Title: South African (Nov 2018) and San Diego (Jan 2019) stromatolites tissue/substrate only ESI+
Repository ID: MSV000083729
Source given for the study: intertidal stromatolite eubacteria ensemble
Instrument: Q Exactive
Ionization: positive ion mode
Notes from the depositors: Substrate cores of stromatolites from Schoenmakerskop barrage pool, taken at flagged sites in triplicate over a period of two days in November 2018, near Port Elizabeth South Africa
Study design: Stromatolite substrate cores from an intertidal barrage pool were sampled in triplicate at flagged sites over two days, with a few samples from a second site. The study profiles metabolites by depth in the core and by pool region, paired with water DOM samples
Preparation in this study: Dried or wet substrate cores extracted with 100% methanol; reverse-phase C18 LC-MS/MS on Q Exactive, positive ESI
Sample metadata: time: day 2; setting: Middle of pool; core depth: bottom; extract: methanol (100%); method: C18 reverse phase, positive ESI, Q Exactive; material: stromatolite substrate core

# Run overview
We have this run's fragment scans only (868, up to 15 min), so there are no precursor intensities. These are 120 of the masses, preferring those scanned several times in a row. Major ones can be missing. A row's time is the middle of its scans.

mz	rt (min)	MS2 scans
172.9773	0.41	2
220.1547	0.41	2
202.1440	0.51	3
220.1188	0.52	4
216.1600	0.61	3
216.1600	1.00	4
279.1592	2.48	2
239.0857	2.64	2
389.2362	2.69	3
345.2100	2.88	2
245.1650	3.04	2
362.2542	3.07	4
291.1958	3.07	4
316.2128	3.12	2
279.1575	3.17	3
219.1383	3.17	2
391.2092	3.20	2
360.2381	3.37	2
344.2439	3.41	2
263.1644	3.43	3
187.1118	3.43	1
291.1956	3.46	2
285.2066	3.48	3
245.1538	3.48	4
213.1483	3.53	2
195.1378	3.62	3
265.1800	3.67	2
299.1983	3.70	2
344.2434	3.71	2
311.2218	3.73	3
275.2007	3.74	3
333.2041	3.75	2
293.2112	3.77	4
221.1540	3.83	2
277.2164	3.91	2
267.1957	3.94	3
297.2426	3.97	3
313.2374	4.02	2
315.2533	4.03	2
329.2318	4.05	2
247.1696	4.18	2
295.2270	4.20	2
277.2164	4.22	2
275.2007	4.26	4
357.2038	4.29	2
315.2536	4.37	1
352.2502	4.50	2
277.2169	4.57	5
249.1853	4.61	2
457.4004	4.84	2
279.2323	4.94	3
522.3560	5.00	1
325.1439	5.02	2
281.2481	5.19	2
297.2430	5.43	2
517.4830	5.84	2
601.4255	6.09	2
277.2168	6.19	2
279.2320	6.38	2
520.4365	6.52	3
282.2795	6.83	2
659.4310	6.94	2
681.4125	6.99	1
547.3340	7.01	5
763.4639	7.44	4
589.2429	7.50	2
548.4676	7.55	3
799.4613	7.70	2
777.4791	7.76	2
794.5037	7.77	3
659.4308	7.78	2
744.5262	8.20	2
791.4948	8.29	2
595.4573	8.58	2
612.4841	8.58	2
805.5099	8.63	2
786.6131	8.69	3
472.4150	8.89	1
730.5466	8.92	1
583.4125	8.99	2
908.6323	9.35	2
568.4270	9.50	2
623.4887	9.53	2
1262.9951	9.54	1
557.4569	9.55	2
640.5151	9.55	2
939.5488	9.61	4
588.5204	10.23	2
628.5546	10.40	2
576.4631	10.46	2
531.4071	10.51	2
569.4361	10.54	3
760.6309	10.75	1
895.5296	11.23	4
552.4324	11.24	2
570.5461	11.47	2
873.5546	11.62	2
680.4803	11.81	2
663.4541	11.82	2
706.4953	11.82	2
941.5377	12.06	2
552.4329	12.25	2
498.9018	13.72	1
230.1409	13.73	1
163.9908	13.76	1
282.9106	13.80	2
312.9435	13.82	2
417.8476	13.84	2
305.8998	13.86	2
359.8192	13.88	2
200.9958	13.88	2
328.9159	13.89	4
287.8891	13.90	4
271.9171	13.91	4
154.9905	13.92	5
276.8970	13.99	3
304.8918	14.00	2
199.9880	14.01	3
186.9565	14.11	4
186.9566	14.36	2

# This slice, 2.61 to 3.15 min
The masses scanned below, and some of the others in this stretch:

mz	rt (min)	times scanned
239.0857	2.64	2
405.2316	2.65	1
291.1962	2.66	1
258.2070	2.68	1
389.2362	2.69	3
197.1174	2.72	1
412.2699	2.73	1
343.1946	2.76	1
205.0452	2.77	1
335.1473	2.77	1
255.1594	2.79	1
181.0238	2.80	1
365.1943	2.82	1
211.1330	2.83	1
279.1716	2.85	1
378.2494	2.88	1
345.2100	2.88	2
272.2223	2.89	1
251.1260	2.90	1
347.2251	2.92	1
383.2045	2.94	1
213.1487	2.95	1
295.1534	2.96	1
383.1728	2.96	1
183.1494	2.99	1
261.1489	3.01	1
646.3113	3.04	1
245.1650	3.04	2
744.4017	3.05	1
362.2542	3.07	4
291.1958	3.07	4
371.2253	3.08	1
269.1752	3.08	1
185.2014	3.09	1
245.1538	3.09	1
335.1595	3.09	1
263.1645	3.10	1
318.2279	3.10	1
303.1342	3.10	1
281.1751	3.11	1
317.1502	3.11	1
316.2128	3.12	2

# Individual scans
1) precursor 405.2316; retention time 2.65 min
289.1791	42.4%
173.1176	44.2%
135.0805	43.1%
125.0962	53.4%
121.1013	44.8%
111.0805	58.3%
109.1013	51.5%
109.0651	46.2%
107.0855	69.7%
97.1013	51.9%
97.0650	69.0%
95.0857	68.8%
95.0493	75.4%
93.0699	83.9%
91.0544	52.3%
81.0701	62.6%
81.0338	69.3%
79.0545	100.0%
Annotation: By mass alone: 173.1176 C9H17O3+, 135.0805 C9H11O+, 125.0962 C8H13O+, 121.1013 C9H13+, 111.0805 C7H11O+, 109.1013 C8H13+, 109.0651 C7H9O+, 107.0855 C8H11+, 97.1013 C7H13+, 97.0650 C6H9O+, 95.0857 C7H11+, 95.0493 C6H7O+, 93.0699 C7H9+, 91.0544 C7H7+, 81.0701 C6H9+, 81.0338 C5H5O+, 79.0545 C6H7+. Often a marker: 91.0544 (benzyl or tropylium); isomers are possible. Ranked ion formulas (unconfirmed): C20H37O6S+, score 0.12. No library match.

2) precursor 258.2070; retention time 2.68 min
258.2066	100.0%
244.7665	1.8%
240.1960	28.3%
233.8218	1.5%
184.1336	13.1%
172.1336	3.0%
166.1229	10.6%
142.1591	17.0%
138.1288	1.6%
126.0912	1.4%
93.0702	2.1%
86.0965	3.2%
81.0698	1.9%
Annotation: Ion C14H28NO3+, likely [M+H]+ of C14H27NO3; structure open.
Fragment ions:
- 81.0698: C6H9+
- 86.0965: C5H12N+
- 93.0702: C7H9+
- 126.0912: C7H12NO+
- 138.1288: C9H16N+
- 142.1591: C9H20N+
- 172.1336: C9H18NO2+ loss of C5H10O
- 184.1336: C10H18NO2+ loss of C4H10O
- 240.1960: C14H26NO2+ loss of H2O
- 258.2066: C14H28NO3+ precursor

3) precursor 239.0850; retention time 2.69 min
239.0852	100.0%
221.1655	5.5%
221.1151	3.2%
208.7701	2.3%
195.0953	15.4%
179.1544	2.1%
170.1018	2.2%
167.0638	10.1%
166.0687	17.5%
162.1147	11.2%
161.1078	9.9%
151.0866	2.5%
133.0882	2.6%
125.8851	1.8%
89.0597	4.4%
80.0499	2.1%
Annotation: Ion formula C11H15N2O2S+; adduct and structure open.
Fragment ions:
- 80.0499: C5H6N+
- 151.0866: C8H11N2O+ loss of C3H4OS
- 161.1078: C10H13N2+ loss of CH2O2S
- 162.1147: C10H14N2+•
- 166.0687: C9H12NS+ loss of C2H3NO2
- 167.0638: C8H11N2S+ loss of C3H4O2
- 195.0953: C10H15N2S+ loss of CO2
- 239.0852: C11H15N2O2S+ precursor

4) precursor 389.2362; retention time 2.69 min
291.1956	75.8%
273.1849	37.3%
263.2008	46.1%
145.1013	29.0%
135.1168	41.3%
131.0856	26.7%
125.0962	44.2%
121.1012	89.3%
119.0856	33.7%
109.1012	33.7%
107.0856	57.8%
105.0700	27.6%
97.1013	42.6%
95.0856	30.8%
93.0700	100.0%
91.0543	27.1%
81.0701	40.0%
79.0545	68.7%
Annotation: By mass alone: 145.1013 C11H13+, 135.1168 C10H15+, 131.0856 C10H11+, 125.0962 C8H13O+, 121.1012 C9H13+, 119.0856 C9H11+, 109.1012 C8H13+, 107.0856 C8H11+, 105.0700 C8H9+, 97.1013 C7H13+, 95.0856 C7H11+, 93.0700 C7H9+, 91.0543 C7H7+, 81.0701 C6H9+, 79.0545 C6H7+. Often a marker: 91.0543 (benzyl or tropylium); isomers are possible. Ranked ion formulas (unconfirmed): C20H37O5S+, score 0.47. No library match.

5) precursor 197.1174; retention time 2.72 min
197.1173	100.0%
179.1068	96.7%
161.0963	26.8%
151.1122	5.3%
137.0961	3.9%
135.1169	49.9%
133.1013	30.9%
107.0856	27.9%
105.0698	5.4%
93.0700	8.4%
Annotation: Loliolide, C11H16O3, [M+H]+, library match (level 2). SMILES CC1(C)CC(O)CC2(C)OC(=O)C=C12.
Fragment ions:
- 93.0700: C7H9+
- 105.0698: C8H9+ loss of C3H8O3
- 107.0856: C8H11+ loss of C3H6O3
- 133.1013: C10H13+ loss of CH2O2 + H2O
- 135.1169: C10H15+ loss of CH2O3
- 137.0961: C9H13O+ loss of C2H4O2
- 151.1122: C10H15O+ loss of CH2O2
- 161.0963: C11H13O+ loss of 2 H2O
- 179.1068: C11H15O2+ loss of H2O
- 197.1173: C11H17O3+ precursor

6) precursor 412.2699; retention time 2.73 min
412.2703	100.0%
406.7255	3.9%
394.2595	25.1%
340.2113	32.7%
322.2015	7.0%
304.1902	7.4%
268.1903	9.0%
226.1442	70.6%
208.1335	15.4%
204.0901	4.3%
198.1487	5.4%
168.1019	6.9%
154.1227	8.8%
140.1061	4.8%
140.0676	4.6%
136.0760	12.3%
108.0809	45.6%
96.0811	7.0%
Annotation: Tentative composition C22H38NO6+.
Fragment ions:
- 96.0811: C6H10N+
- 108.0809: C7H10N+
- 136.0760: C8H10NO+
- 140.1061: C8H14NO+
- 154.1227: C9H16NO+
- 168.1019: C9H14NO2+
- 198.1487: C11H20NO2+
- 208.1335: C12H18NO2+
- 226.1442: C12H20NO3+
- 268.1903: C15H26NO3+
- 322.2015: C18H28NO4+ loss of C4H10O2
- 340.2113: C18H30NO5+ loss of C4H8O
- 394.2595: C22H36NO5+ loss of H2O
- 412.2703: C22H38NO6+ precursor

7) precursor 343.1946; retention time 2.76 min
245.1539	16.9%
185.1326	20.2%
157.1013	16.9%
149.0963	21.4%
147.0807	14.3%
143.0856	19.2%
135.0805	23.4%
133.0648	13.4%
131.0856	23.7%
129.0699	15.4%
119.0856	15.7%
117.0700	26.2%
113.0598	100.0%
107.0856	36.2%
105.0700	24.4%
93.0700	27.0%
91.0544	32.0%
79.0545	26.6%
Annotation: By mass alone: 157.1013 C12H13+, 149.0963 C10H13O+, 143.0856 C11H11+, 135.0805 C9H11O+, 131.0856 C10H11+, 129.0699 C10H9+, 119.0856 C9H11+, 117.0700 C9H9+, 113.0598 C6H9O2+, 107.0856 C8H11+, 105.0700 C8H9+, 93.0700 C7H9+, 91.0544 C7H7+, 79.0545 C6H7+. Often a marker: 91.0544 (benzyl or tropylium); isomers are possible. Ranked ion formulas (unconfirmed): C18H31O4S+, score 0.29. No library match.

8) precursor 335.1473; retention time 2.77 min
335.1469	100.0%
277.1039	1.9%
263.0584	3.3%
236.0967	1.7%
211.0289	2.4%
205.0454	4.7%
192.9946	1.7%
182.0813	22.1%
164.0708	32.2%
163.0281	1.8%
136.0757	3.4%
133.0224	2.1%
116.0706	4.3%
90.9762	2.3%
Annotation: By mass alone: 136.0757 C8H10NO+, 116.0706 C5H10NO2+. No formula scored well. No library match.

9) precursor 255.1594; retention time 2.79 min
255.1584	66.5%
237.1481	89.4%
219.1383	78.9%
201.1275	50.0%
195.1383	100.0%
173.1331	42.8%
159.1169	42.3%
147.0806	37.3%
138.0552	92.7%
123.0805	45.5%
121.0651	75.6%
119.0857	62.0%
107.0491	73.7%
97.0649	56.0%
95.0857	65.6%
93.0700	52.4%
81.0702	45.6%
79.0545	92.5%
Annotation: Ion formula C14H23O4+; adduct and structure open.
Fragment ions:
- 79.0545: C6H7+
- 81.0702: C6H9+
- 93.0700: C7H9+
- 95.0857: C7H11+
- 97.0649: C6H9O+
- 107.0491: C7H7O+
- 119.0857: C9H11+
- 121.0651: C8H9O+
- 123.0805: C8H11O+
- 159.1169: C12H15+
- 173.1331: C13H17+
- 195.1383: C12H19O2+ loss of C2H4O2
- 201.1275: C14H17O+ loss of 3 H2O
- 219.1383: C14H19O2+ loss of 2 H2O
- 237.1481: C14H21O3+ loss of H2O
- 255.1584: C14H23O4+ precursor

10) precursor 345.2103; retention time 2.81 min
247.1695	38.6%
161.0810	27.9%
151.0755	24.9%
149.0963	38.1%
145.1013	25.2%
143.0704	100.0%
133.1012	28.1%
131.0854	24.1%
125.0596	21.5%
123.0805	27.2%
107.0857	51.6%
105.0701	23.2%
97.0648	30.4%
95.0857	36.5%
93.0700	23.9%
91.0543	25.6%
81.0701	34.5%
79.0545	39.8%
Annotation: By mass alone: 161.0810 C7H13O4+, 145.1013 C11H13+, 143.0704 C7H11O3+, 133.1012 C10H13+, 131.0854 C10H11+, 125.0596 C7H9O2+, 123.0805 C8H11O+, 107.0857 C8H11+, 105.0701 C8H9+, 97.0648 C6H9O+, 95.0857 C7H11+, 93.0700 C7H9+, 91.0543 C7H7+, 81.0701 C6H9+, 79.0545 C6H7+. Often a marker: 91.0543 (benzyl or tropylium); isomers are possible. Ranked ion formulas (unconfirmed): C18H33O4S+, score 0.36. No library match.

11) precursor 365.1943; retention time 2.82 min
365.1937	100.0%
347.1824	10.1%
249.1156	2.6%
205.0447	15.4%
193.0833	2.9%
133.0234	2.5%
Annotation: Tentative composition C18H30NaO6+.

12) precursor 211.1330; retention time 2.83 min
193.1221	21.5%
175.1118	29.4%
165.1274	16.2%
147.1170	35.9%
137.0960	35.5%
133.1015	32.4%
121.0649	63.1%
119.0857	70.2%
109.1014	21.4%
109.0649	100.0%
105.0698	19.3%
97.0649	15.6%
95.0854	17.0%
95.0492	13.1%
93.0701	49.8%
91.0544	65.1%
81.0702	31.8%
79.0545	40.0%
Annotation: Ion C12H19O3+, likely [M+H]+ of C12H18O3; structure open.
Fragment ions:
- 79.0545: C6H7+
- 81.0702: C6H9+
- 91.0544: C7H7+
- 93.0701: C7H9+
- 95.0492: C6H7O+
- 95.0854: C7H11+
- 97.0649: C6H9O+
- 105.0698: C8H9+
- 109.0649: C7H9O+
- 109.1014: C8H13+
- 119.0857: C9H11+ loss of C3H8O3
- 121.0649: C8H9O+ loss of C4H10O2
- 133.1015: C10H13+ loss of C2H6O3
- 137.0960: C9H13O+ loss of C3H6O2
- 147.1170: C11H15+ loss of CH2O2 + H2O
- 165.1274: C11H17O+ loss of CH2O2
- 175.1118: C12H15O+ loss of 2 H2O
- 193.1221: C12H17O2+ loss of H2O

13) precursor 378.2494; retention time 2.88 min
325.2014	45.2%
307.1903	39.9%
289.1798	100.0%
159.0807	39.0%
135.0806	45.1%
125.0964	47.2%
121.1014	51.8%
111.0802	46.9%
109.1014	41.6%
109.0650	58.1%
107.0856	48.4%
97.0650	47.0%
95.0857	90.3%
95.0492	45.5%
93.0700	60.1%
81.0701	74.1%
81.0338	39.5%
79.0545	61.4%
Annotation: Ion C18H36NO7+, likely [M+NH4]+ of C18H32O7; structure open.
Fragment ions:
- 79.0545: C6H7+
- 81.0338: C5H5O+
- 81.0701: C6H9+
- 93.0700: C7H9+
- 95.0492: C6H7O+
- 95.0857: C7H11+
- 97.0650: C6H9O+
- 107.0856: C8H11+
- 109.0650: C7H9O+
- 109.1014: C8H13+
- 111.0802: C7H11O+
- 121.1014: C9H13+
- 125.0964: C8H13O+
- 135.0806: C9H11O+
- 159.0807: C11H11O+
- 289.1798: C18H25O3+
- 307.1903: C18H27O4+
- 325.2014: C18H29O5+ loss of 2 H2O + NH3

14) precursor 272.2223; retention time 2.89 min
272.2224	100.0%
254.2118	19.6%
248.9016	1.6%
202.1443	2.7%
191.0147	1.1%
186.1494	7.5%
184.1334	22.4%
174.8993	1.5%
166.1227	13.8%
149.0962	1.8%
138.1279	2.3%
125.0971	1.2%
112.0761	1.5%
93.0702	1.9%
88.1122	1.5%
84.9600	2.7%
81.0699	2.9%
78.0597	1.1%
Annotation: Ion C15H30NO3+, likely [M+H]+ of C15H29NO3; structure open.
Chance of each structure for C15H29NO3 [M+H]+:
- CCC(C)CNC(=O)CCCCCCCCC(=O)O (in silico) 0.11
- CCCCCNC(=O)CCCCCCCCC(=O)O (in silico) 0.04
- none of these 0.85
Fragment ions:
- 81.0699: C6H9+
- 88.1122: C5H14N+
- 93.0702: C7H9+
- 112.0761: C6H10NO+
- 125.0971: C8H13O+
- 138.1279: C9H16N+
- 149.0962: C10H13O+
- 184.1334: C10H18NO2+ loss of C5H12O
- 186.1494: C10H20NO2+ loss of C5H10O
- 202.1443: C10H20NO3+ loss of C5H10
- 254.2118: C15H28NO2+ loss of H2O
- 272.2224: C15H30NO3+ precursor

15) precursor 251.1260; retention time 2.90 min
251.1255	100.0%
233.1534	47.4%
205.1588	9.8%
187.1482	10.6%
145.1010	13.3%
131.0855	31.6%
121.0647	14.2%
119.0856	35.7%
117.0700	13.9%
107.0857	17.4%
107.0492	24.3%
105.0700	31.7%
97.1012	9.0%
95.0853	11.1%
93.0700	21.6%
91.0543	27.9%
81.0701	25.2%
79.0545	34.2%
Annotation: Tentative composition C12H20NaO4+. This ion alone may not settle the call.
Fragment ions:
- 79.0545: C6H7+
- 81.0701: C6H9+
- 91.0543: C7H7+
- 93.0700: C7H9+
- 95.0853: C7H11+
- 97.1012: C7H13+
- 105.0700: C8H9+
- 107.0492: C7H7O+
- 107.0857: C8H11+
- 117.0700: C9H9+
- 119.0856: C9H11+
- 121.0647: C8H9O+
- 131.0855: C10H11+
- 145.1010: C11H13+
- 251.1255: C12H20NaO4+ precursor

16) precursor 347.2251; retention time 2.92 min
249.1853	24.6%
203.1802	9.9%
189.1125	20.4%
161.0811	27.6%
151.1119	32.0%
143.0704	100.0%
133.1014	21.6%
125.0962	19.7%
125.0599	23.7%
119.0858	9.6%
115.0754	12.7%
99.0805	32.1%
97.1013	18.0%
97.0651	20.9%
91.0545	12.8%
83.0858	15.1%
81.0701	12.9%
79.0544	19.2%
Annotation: Ranked ion formulas (unconfirmed): C18H35O4S+, score 0.57. The first would be C18H34O4S as [M+H]+. If C18H35O4S+: fragment formulas: 249.1853 C16H25O2+, 203.1802 C15H23+, 189.1125 C9H17O4+, 161.0811 C7H13O4+, 151.1119 C10H15O+, 143.0704 C7H11O3+, 133.1014 C10H13+, 125.0962 C8H13O+, 125.0599 C7H9O2+, 119.0858 C9H11+, 115.0754 C6H11O2+, 99.0805 C6H11O+, 97.1013 C7H13+, 97.0651 C6H9O+, 91.0545 C7H7+, 83.0858 C6H11+, 81.0701 C6H9+, 79.0544 C6H7+. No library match.

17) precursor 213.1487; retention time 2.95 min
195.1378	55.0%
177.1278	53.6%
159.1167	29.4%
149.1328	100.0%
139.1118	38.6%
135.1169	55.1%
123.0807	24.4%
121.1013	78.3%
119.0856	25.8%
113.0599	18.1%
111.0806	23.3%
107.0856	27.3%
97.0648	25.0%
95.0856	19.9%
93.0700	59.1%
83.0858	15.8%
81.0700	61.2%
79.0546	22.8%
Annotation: Ion formula C12H21O3+; adduct and structure open.
Fragment ions:
- 79.0546: C6H7+
- 81.0700: C6H9+
- 83.0858: C6H11+
- 93.0700: C7H9+
- 95.0856: C7H11+
- 97.0648: C6H9O+
- 107.0856: C8H11+
- 111.0806: C7H11O+
- 113.0599: C6H9O2+
- 119.0856: C9H11+
- 121.1013: C9H13+ loss of C3H8O3
- 123.0807: C8H11O+ loss of C4H10O2
- 135.1169: C10H15+ loss of C2H6O3
- 139.1118: C9H15O+ loss of C3H6O2
- 149.1328: C11H17+ loss of CH2O2 + H2O
- 159.1167: C12H15+ loss of 3 H2O
- 177.1278: C12H17O+ loss of 2 H2O
- 195.1378: C12H19O2+ loss of H2O

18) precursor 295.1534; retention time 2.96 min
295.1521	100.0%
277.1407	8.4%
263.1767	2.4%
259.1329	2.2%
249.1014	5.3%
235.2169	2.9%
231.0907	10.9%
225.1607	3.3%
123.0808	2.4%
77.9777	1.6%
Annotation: Tentative composition C14H24NaO5+. This scan alone may not settle the call.

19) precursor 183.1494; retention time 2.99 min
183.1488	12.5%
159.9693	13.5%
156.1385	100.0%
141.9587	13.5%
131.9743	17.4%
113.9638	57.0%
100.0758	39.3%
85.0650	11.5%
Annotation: Ion C10H19N2O+, likely [M+H]+ of C10H18N2O; structure open.
Fragment ions:
- 85.0650: C5H9O+ loss of C5H10N2
- 100.0758: C5H10NO+ loss of C5H9N
- 156.1385: C9H18NO+ loss of HCN
- 183.1488: C10H19N2O+ precursor

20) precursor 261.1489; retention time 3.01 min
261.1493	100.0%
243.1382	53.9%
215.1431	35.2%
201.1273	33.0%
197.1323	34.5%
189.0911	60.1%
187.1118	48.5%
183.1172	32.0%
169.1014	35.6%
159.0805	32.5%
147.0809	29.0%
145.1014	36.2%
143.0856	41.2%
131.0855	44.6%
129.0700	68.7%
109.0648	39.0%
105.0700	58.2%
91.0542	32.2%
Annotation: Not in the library, but it fragments like Damsin (C=C1C(=O)OC2C1CCC(C)C1CCC(=O)C12C) offset by +12.0000 = +C. (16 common, 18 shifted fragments) Formula C16H20O3, [M+H]+. The link is tentative.
Fragment ions:
- 91.0542: C7H7+
- 105.0700: C8H9+
- 109.0648: C7H9O+
- 129.0700: C10H9+
- 131.0855: C10H11+
- 143.0856: C11H11+
- 145.1014: C11H13+
- 147.0809: C10H11O+
- 159.0805: C11H11O+
- 169.1014: C13H13+ loss of C3H8O3
- 183.1172: C14H15+ loss of C2H6O3
- 187.1118: C13H15O+ loss of C3H6O2
- 189.0911: C12H13O2+ loss of C4H8O
- 197.1323: C15H17+ loss of CH2O2 + H2O
- 201.1273: C14H17O+ loss of C2H4O2
- 215.1431: C15H19O+ loss of CH2O2
- 243.1382: C16H19O2+ loss of H2O
- 261.1493: C16H21O3+ precursor

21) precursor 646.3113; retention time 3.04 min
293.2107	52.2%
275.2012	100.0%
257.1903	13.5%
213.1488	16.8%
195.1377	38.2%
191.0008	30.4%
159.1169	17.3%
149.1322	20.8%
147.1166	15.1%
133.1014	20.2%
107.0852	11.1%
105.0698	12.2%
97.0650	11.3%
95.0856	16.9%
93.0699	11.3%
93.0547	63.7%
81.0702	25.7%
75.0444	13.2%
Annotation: By mass alone: 159.1169 C12H15+, 149.1322 C11H17+, 147.1166 C11H15+, 133.1014 C10H13+, 107.0852 C8H11+, 105.0698 C8H9+, 97.0650 C6H9O+, 95.0856 C7H11+, 93.0699 C7H9+, 93.0547 C3H9O3+, 81.0702 C6H9+, 75.0444 C3H7O2+. No formula scored well. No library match.

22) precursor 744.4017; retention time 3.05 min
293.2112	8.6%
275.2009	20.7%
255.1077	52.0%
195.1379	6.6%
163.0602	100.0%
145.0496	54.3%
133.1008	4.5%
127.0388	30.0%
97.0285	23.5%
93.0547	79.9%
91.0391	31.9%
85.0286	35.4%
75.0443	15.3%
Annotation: By mass alone: 163.0602 C6H11O5+, 127.0388 C6H7O3+, 97.0285 C5H5O2+, 93.0547 C3H9O3+, 91.0391 C3H7O3+, 85.0286 C4H5O2+, 75.0443 C3H7O2+. Often a marker: 163.0602 (hexose oxonium); isomers are possible. No formula scored well. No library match.

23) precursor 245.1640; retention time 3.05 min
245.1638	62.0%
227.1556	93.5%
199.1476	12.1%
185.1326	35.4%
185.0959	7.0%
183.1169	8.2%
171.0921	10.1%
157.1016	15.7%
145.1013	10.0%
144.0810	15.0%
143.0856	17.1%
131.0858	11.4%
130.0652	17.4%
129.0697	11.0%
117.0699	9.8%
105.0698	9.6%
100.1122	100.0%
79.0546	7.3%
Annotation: Ion C15H21N2O+, likely [M+H]+ of C15H20N2O; structure open. This scan alone may not settle the call.
Chance of each structure for C15H20N2O [M+H]+:
- 1-(1H-indol-3-yl)-2-(3-methylbutylamino)ethanone, CC(C)CCNCC(=O)c1c[nH]c2ccccc12 0.40
- 1-(1H-indol-3-yl)-2-(pentylamino)ethanone, CCCCCNCC(=O)c1c[nH]c2ccccc12 0.16
- none of these 0.44
Fragment ions:
- 79.0546: C6H7+
- 100.1122: C6H14N+
- 105.0698: C8H9+
- 117.0699: C9H9+
- 129.0697: C10H9+
- 130.0652: C9H8N+
- 131.0858: C10H11+
- 143.0856: C11H11+
- 144.0810: C10H10N+
- 145.1013: C11H13+
- 157.1016: C12H13+ loss of C3H8N2O
- 171.0921: C11H11N2+ loss of C4H10O
- 183.1169: C14H15+ loss of CH6N2O
- 185.0959: C13H13O+ loss of C2H8N2
- 185.1326: C14H17+ loss of CH4N2O
- 245.1638: C15H21N2O+ precursor

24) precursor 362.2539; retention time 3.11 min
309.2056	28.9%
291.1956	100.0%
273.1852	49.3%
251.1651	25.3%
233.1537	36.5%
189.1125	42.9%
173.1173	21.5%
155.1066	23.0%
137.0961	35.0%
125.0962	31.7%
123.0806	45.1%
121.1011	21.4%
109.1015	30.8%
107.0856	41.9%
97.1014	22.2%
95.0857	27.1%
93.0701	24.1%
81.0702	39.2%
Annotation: Ion C18H36NO6+, likely [M+NH4]+ of C18H32O6; structure open.
Chance of each structure for C18H32O6 [M+NH4]+:
- FA 18:2+4O, CCC(O)C1CC(O)C(C=CC(O)CCCCCCCC(=O)O)O1 0.06
- delta14-10-PhytoF, CCC(O)C=CC1OC(C(O)CCCCCCCC(=O)O)CC1O 0.05
- delta14-9-PhytoF, CCC(O)C=CC(O)C1CC(O)C(CCCCCCCC(=O)O)O1 0.04
- delta10-13-PhytoF, CCC1OC(C(O)C=CC(O)CCCCCCCC(=O)O)CC1O 0.03
- none of these 0.82
Fragment ions:
- 81.0702: C6H9+
- 93.0701: C7H9+
- 95.0857: C7H11+
- 97.1014: C7H13+
- 107.0856: C8H11+
- 109.1015: C8H13+
- 121.1011: C9H13+
- 123.0806: C8H11O+
- 125.0962: C8H13O+
- 137.0961: C9H13O+
- 155.1066: C9H15O2+
- 173.1173: C9H17O3+
- 189.1125: C9H17O4+
- 233.1537: C15H21O2+
- 251.1651: C15H23O3+
- 273.1852: C18H25O2+
- 291.1956: C18H27O3+
- 309.2056: C18H29O4+ loss of 2 H2O + NH3

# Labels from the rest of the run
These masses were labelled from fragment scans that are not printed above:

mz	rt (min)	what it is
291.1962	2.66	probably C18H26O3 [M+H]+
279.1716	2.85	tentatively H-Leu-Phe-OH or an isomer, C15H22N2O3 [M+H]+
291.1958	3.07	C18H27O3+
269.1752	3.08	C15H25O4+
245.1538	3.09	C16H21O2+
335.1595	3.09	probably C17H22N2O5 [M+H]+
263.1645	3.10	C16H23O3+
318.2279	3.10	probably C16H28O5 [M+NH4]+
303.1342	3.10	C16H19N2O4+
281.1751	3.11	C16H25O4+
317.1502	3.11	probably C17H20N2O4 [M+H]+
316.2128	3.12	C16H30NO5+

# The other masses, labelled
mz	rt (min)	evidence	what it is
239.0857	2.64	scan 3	C11H15N2O2S+
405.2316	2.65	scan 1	no label
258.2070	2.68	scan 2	probably C14H27NO3 [M+H]+
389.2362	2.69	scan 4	no label
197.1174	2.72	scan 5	putatively Loliolide, C11H16O3 [M+H]+
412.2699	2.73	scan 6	tentatively C22H38NO6+
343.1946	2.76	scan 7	no label
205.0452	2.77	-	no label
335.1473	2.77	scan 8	no label
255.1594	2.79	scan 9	C14H23O4+
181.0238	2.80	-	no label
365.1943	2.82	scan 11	tentatively C18H30NaO6+
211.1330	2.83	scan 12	probably C12H18O3 [M+H]+
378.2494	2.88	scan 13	probably C18H32O7 [M+NH4]+
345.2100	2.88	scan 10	no label
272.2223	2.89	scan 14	probably C15H29NO3 [M+H]+
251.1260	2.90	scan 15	tentatively C12H20NaO4+
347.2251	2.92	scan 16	no label
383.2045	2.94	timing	probably [M+Na]+ of the molecule that gives 378.2494 (C18H32O7)
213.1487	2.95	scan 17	C12H21O3+
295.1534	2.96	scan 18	tentatively C14H24NaO5+
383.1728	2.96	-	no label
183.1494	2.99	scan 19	probably C10H18N2O [M+H]+
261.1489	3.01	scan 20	probably C16H20O3 [M+H]+
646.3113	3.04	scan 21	no label
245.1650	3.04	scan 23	probably C15H20N2O [M+H]+
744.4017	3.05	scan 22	no label
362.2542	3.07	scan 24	probably C18H32O6 [M+NH4]+
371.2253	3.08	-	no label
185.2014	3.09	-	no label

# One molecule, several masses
- At 2.88 min, 2 masses probably come from one molecule, C18H32O7: 378.2494 [M+NH4]+ and 383.2045 [M+Na]+.